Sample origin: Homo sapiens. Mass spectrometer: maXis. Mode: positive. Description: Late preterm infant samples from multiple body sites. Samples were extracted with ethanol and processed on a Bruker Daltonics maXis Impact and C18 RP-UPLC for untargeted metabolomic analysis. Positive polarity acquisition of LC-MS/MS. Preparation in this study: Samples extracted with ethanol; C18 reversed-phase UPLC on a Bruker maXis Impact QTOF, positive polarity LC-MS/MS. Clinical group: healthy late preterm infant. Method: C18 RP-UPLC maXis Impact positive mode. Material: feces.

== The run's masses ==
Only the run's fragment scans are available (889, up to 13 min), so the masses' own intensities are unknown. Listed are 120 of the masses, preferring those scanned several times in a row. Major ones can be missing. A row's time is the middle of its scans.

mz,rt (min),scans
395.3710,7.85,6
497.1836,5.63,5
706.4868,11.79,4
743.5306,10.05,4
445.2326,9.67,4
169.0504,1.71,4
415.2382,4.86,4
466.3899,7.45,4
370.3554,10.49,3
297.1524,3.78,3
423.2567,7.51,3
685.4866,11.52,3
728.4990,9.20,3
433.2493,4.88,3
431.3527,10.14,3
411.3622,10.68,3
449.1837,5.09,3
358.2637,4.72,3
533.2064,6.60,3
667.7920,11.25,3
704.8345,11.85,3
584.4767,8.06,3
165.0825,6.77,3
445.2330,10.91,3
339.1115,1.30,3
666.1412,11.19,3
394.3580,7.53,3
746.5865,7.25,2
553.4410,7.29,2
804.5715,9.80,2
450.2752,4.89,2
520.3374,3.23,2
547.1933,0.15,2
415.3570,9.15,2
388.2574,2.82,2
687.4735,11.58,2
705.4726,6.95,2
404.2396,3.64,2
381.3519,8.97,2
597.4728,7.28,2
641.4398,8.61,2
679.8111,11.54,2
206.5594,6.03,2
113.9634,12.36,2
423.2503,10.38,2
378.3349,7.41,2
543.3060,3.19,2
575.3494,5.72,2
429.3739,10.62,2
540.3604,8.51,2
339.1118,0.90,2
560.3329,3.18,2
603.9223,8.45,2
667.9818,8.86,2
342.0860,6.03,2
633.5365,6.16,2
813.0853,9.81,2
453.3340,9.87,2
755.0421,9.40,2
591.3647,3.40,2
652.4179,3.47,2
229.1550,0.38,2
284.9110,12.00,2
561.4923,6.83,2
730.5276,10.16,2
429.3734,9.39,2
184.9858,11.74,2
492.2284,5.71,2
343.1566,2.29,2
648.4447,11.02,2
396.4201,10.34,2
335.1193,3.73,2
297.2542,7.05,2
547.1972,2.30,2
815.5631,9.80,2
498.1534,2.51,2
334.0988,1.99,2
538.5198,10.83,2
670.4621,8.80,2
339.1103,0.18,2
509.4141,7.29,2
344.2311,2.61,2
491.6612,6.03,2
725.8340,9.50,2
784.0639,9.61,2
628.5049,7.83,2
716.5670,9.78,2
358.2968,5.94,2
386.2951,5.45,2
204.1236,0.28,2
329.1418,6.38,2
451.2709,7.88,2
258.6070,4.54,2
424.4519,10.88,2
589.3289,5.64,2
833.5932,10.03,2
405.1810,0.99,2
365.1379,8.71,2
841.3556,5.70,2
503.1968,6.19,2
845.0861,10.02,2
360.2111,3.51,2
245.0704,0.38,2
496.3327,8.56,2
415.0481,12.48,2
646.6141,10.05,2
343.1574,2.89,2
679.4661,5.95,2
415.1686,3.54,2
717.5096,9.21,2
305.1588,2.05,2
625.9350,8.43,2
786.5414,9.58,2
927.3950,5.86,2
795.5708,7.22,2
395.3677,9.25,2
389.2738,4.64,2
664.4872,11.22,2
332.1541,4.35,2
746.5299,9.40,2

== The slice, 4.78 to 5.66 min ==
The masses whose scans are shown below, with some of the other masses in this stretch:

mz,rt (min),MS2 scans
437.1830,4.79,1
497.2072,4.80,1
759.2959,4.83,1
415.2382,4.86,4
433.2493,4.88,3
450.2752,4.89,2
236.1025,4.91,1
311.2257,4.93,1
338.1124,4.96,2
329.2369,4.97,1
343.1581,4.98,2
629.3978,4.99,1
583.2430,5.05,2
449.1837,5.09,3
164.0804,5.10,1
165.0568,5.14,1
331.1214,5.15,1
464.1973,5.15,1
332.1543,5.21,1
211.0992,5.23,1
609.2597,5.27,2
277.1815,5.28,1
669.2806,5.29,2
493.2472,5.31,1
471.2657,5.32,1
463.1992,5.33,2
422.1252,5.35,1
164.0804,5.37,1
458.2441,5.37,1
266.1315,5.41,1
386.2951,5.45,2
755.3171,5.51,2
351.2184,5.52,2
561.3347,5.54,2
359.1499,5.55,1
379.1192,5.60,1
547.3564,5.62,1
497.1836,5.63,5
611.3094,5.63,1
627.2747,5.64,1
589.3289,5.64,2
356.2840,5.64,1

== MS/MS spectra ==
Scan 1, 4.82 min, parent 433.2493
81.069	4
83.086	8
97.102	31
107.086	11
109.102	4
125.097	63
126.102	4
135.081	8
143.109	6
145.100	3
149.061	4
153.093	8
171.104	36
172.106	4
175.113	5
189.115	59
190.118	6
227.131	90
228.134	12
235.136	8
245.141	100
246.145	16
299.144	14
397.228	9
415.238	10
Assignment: Tentative composition C21H37O9+.
Annotated peaks: 415.238: C21H35O8+ (loss of H2O) | 397.228: C21H33O7+ (loss of 2 H2O) | 245.141: C12H21O5+ | 235.136: C14H19O3+ | 227.131: C12H19O4+ | 189.115: C9H17O4+ | 175.113: C12H15O+ | 153.093: C9H13O2+ | 149.061: C9H9O2+ | 143.109: C8H15O2+ | 135.081: C9H11O+ | 125.097: C8H13O+ | 109.102: C8H13+ | 107.086: C8H11+ | 97.102: C7H13+ | 83.086: C6H11+ | 81.069: C6H9+

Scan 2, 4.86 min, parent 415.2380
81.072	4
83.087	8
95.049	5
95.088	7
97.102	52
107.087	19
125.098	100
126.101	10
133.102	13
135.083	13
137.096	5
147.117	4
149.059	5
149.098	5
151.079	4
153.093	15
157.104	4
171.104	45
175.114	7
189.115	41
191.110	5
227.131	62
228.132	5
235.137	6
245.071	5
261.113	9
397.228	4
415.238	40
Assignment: Tentative composition C21H35O8+. Estimated probability 0.67.
Annotated peaks: 415.238: C21H35O8+ (precursor) | 397.228: C21H33O7+ (loss of H2O) | 227.131: C12H19O4+ | 191.110: C12H15O2+ | 189.115: C9H17O4+ | 175.114: C12H15O+ | 171.104: C9H15O3+ | 153.093: C9H13O2+ | 149.098: C10H13O+ | 149.059: C9H9O2+ | 147.117: C11H15+ | 137.096: C9H13O+ | 135.083: C9H11O+ | 133.102: C10H13+ | 125.098: C8H13O+ | 107.087: C8H11+ | 97.102: C7H13+ | 95.088: C7H11+ | 95.049: C6H7O+ | 83.087: C6H11+

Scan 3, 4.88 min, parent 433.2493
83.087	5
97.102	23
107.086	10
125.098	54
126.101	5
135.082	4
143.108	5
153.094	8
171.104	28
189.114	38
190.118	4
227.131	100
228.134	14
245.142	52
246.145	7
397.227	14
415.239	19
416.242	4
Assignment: Tentative composition C21H37O9+.
Annotated peaks: 415.239: C21H35O8+ (loss of H2O) | 397.227: C21H33O7+ (loss of 2 H2O) | 245.142: C12H21O5+ | 227.131: C12H19O4+ | 189.114: C9H17O4+ | 171.104: C9H15O3+ | 153.094: C9H13O2+ | 143.108: C8H15O2+ | 135.082: C9H11O+ | 125.098: C8H13O+ | 107.086: C8H11+ | 97.102: C7H13+ | 83.087: C6H11+

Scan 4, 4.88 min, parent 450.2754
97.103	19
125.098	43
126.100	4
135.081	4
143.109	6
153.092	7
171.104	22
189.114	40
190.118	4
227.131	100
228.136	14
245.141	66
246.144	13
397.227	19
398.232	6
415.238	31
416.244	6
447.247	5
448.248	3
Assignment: The ion is C21H40NO9+. Estimated probability 1.00. Likely class: Glycerolipids.
Annotated peaks: 415.238: C21H35O8+ (loss of H2O + NH3) | 397.227: C21H33O7+ (loss of 2 H2O + NH3) | 245.141: C12H21O5+ | 189.114: C9H17O4+ | 171.104: C9H15O3+ | 153.092: C9H13O2+ | 143.109: C8H15O2+ | 135.081: C9H11O+ | 125.098: C8H13O+ | 97.103: C7H13+

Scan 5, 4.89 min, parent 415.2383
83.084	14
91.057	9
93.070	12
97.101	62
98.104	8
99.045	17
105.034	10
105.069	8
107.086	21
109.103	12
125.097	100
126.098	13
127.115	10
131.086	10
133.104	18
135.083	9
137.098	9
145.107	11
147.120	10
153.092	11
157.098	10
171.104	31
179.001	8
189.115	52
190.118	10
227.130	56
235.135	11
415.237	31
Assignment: Tentative composition C21H35O8+. Estimated probability 0.67.
Annotated peaks: 415.237: C21H35O8+ (precursor) | 235.135: C14H19O3+ | 227.130: C12H19O4+ | 189.115: C9H17O4+ | 171.104: C9H15O3+ | 153.092: C9H13O2+ | 137.098: C9H13O+ | 131.086: C10H11+ | 125.097: C8H13O+ | 109.103: C8H13+ | 107.086: C8H11+ | 105.069: C8H9+ | 105.034: C7H5O+ | 99.045: C5H7O2+ | 97.101: C7H13+ | 93.070: C7H9+ | 83.084: C6H11+

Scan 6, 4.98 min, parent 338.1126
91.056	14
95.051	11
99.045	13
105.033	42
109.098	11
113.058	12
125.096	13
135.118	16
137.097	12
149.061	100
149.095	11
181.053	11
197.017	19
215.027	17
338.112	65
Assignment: Small ions: 135.118 C10H15+, 95.051 C6H7O+. Formula candidates: C14H22NNaO5P+ 0.27. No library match.

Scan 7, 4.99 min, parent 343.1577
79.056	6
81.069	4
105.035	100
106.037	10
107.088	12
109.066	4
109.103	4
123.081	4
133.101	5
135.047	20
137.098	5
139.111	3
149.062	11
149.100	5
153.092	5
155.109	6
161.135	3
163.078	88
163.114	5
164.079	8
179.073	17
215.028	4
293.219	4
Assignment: Tentatively Di(propylene glycol) dibenzoate, CC(COCC(C)OC(=O)c1ccccc1)OC(=O)c1ccccc1 or a related isomer (C20H22O5, [M+H]+). This scan alone may not settle the call. Estimated probability 0.69.
Annotated peaks: 179.073: C10H11O3+ | 163.114: C11H15O+ | 163.078: C10H11O2+ | 155.109: C9H15O2+ | 153.092: C9H13O2+ | 149.062: C9H9O2+ | 137.098: C9H13O+ | 133.101: C10H13+ | 109.066: C7H9O+ | 105.035: C7H5O+ | 79.056: C6H7+
Possible structures for C20H22O5 [M+H]+ (probability): Di(propylene glycol) dibenzoate, CC(COCC(C)OC(=O)c1ccccc1)OC(=O)c1ccccc1, p=0.44 | 3-(3-benzoyloxypropoxy)propyl benzoate, O=C(OCCCOCCCOC(=O)c1ccccc1)c1ccccc1, p=0.20 | 2-(2-benzoyloxypropoxy)propyl benzoate, CC(COC(=O)c1ccccc1)OCC(C)OC(=O)c1ccccc1, p=0.11 | 3-(2-benzoyloxypropoxy)propyl benzoate, CC(COCCCOC(=O)c1ccccc1)OC(=O)c1ccccc1, p=0.10 | something else, p=0.15

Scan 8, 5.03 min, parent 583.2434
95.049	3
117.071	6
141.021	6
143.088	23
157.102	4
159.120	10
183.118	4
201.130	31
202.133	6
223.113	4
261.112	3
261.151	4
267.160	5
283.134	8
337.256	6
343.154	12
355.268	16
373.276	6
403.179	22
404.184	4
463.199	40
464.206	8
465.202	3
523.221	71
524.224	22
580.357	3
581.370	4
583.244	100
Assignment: Tentative composition C26H40NaO13+. Estimated probability 0.58.
Annotated peaks: 583.244: C26H40NaO13+ (precursor) | 343.154: C18H24NaO5+ | 261.151: C16H21O3+ | 223.113: C16H15O+ | 201.130: C14H17O+ | 183.118: C14H15+ | 157.102: C12H13+ | 143.088: C11H11+ | 141.021: C6H5O4+ | 117.071: C9H9+

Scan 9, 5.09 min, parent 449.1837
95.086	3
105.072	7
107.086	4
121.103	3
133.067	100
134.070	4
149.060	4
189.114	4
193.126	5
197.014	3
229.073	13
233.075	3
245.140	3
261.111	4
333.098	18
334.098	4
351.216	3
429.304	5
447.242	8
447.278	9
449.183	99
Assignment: Tentative composition C21H30NaO9+. This scan alone may not settle the call. Estimated probability 0.68.
Annotated peaks: 449.183: C21H30NaO9+ (precursor) | 333.098: C15H18NaO7+ | 229.073: C10H13O6+ | 189.114: C9H17O4+ | 133.067: C9H9O+ | 107.086: C8H11+ | 105.072: C8H9+

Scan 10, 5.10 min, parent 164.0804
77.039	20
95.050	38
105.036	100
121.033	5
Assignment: Tentative composition C10H11O2+. The selected precursor is its M+1 isotope peak.

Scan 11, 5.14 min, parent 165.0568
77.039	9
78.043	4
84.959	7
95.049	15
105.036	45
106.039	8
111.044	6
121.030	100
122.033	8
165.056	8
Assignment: The ion is C9H9O3+. Estimated probability 1.00.
Annotated peaks: 165.056: C9H9O3+ (precursor) | 121.030: C7H5O2+ (loss of C2H4O) | 111.044: C6H7O2+ (loss of C3H2O) | 95.049: C6H7O+ (loss of C3H2O2) | 77.039: C6H5+ (loss of C3H4O3)

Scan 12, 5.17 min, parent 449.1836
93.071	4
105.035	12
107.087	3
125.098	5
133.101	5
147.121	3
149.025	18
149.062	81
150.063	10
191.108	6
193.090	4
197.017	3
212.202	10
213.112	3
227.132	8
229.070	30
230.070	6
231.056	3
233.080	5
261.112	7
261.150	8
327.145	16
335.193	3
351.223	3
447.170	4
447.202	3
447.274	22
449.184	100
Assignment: Tentative composition C21H30NaO9+. Estimated probability 0.51.
Annotated peaks: 449.184: C21H30NaO9+ (precursor) | 191.108: C12H15O2+ | 149.062: C9H9O2+ | 149.025: C8H5O3+ | 133.101: C10H13+ | 125.098: C8H13O+ | 107.087: C8H11+ | 105.035: C7H5O+ | 93.071: C7H9+

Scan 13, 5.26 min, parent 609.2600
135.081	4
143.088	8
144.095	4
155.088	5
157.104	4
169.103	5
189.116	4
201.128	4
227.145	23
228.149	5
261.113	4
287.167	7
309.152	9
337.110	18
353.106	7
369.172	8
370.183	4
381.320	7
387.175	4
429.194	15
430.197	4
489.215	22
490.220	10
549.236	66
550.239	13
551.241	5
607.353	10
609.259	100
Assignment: C28H42NaO13+; most likely C28H42O13 as [M+Na]+. No structure assigned. This scan alone may not settle the call. Estimated probability 0.87.
Annotated peaks: 609.259: C28H42NaO13+ (precursor) | 429.194: C22H30NaO7+ | 387.175: C20H28NaO6+ | 369.172: C20H26NaO5+ | 337.110: C11H22NaO10+ | 287.167: C18H23O3+ | 227.145: C16H19O+ | 201.128: C14H17O+ | 169.103: C13H13+ | 143.088: C11H11+ | 135.081: C9H11O+

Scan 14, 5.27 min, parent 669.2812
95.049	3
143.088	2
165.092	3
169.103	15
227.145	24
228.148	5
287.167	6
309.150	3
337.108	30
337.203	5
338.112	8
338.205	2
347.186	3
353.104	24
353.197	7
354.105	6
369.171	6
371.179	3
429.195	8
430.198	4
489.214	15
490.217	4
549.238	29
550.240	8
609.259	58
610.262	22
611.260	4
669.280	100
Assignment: Tentative composition C30H46NaO15+. Estimated probability 0.69.
Annotated peaks: 669.280: C30H46NaO15+ (precursor) | 489.214: C24H34NaO9+ | 369.171: C20H26NaO5+ | 287.167: C18H23O3+ | 227.145: C16H19O+ | 169.103: C13H13+ | 165.092: C10H13O2+ | 143.088: C11H11+

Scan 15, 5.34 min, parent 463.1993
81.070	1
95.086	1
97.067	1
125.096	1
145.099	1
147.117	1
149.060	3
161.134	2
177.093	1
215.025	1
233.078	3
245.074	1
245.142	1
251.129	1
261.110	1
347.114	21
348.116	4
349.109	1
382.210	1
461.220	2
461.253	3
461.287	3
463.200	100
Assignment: Tentative composition C22H32NaO9+. This scan alone may not settle the call. Estimated probability 0.74.
Annotated peaks: 463.200: C22H32NaO9+ (precursor) | 347.114: C16H20NaO7+ | 261.110: C13H18NaO4+ | 245.142: C12H21O5+ | 233.078: C11H14NaO4+ | 177.093: C11H13O2+ | 161.134: C12H17+ | 149.060: C9H9O2+ | 147.117: C11H15+ | 95.086: C7H11+ | 81.070: C6H9+

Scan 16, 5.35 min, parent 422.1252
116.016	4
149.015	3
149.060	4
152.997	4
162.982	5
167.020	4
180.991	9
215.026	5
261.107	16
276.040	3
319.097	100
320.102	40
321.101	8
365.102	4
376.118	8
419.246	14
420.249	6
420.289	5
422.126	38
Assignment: Formula candidates: C15H24N3O9S+ 0.11. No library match.

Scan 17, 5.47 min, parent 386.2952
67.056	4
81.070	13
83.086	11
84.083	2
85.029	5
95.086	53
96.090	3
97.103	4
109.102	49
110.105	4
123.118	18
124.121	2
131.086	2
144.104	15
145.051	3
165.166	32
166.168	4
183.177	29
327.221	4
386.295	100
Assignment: C21H40NO5+; most likely C21H39NO5 as [M+H]+. No structure assigned. Estimated probability 0.85.
Annotated peaks: 386.295: C21H40NO5+ (precursor) | 327.221: C18H31O5+ (loss of C3H9N) | 183.177: C12H23O+ | 165.166: C12H21+ | 145.051: C6H9O4+ | 144.104: C7H14NO2+ | 123.118: C9H15+ | 109.102: C8H13+ | 97.103: C7H13+ | 95.086: C7H11+ | 85.029: C4H5O2+ | 83.086: C6H11+ | 81.070: C6H9+ | 67.056: C5H7+

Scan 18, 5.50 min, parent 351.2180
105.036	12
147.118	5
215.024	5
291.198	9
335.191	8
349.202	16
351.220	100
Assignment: The ion is C20H31O5+. This scan alone may not settle the call.

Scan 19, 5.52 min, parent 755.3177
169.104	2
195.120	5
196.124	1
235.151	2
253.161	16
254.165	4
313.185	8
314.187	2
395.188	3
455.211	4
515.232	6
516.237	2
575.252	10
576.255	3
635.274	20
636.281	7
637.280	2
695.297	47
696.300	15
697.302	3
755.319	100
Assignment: Tentative composition C34H52NaO17+. Estimated probability 0.67.
Annotated peaks: 755.319: C34H52NaO17+ (precursor) | 253.161: C18H21O+ | 235.151: C18H19+ | 195.120: C15H15+

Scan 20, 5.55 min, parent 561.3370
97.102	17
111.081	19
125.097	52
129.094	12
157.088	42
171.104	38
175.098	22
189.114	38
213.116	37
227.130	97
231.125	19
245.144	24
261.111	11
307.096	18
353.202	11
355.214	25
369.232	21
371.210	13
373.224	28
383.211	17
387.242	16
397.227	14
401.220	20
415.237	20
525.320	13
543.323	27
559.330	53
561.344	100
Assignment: Mass differences fit 2 H2O to 525.320. Small ions: 97.102 C7H13+. Formula candidates: C27H49N2O10+ 0.26. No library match.

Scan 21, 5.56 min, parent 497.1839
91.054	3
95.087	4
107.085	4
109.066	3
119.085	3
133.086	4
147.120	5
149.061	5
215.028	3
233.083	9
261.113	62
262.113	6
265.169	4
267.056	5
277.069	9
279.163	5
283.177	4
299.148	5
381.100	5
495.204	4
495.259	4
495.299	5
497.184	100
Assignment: C25H30NaO9+; most likely C25H30O9 as [M+Na]+. No structure assigned. This scan alone may not settle the call. Estimated probability 0.78.
Annotated peaks: 497.184: C25H30NaO9+ (precursor) | 381.100: C19H18NaO7+ | 279.163: C16H23O4+ | 233.083: C13H13O4+ | 149.061: C9H9O2+ | 133.086: C6H13O3+ | 109.066: C7H9O+ | 95.087: C7H11+

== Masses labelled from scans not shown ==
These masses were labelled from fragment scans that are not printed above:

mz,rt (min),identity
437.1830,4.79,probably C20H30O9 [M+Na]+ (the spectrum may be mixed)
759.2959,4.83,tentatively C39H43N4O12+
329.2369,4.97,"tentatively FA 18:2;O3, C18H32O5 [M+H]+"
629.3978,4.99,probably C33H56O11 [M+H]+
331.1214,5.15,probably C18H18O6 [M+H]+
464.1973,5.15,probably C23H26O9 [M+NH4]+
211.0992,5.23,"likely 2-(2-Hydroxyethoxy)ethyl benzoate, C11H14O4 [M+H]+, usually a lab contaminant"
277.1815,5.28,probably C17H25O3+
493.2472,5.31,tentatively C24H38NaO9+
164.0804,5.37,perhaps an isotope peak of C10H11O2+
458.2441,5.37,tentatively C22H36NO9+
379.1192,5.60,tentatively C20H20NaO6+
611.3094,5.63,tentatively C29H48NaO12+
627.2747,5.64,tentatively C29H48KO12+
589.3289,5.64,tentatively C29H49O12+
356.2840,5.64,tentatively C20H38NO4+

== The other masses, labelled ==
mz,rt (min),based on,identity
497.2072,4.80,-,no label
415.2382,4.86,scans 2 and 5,tentatively C21H35O8+
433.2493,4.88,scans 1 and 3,tentatively C21H37O9+
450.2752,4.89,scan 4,C21H40NO9+
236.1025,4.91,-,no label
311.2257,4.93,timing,probably [M+H-H2O]+ of the molecule that gives 329.2369 (tentatively FA 18:2;O3)
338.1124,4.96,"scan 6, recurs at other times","no label (perhaps background, or a peak's tail)"
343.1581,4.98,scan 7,"tentatively Di(propylene glycol) dibenzoate or an isomer, C20H22O5 [M+H]+, usually a lab contaminant"
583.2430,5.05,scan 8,tentatively C26H40NaO13+
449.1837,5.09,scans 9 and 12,tentatively C21H30NaO9+
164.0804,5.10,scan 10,perhaps an isotope peak of C10H11O2+
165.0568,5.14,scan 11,C9H9O3+
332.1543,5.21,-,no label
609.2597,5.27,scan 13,probably C28H42O13 [M+Na]+
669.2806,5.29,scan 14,tentatively C30H46NaO15+
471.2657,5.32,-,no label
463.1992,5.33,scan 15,tentatively C22H32NaO9+
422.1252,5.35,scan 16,no label
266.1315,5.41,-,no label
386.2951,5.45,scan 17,probably C21H39NO5 [M+H]+
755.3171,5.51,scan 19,tentatively C34H52NaO17+
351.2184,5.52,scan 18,probably C20H31O5+
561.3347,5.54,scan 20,no label
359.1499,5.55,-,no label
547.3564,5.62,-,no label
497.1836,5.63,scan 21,probably C25H30O9 [M+Na]+

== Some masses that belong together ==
- At 4.97 min, 2 masses probably come from one molecule, tentatively FA 18:2;O3 (C18H32O5): 329.2369 [M+H]+ and 311.2257 [M+H-H2O]+.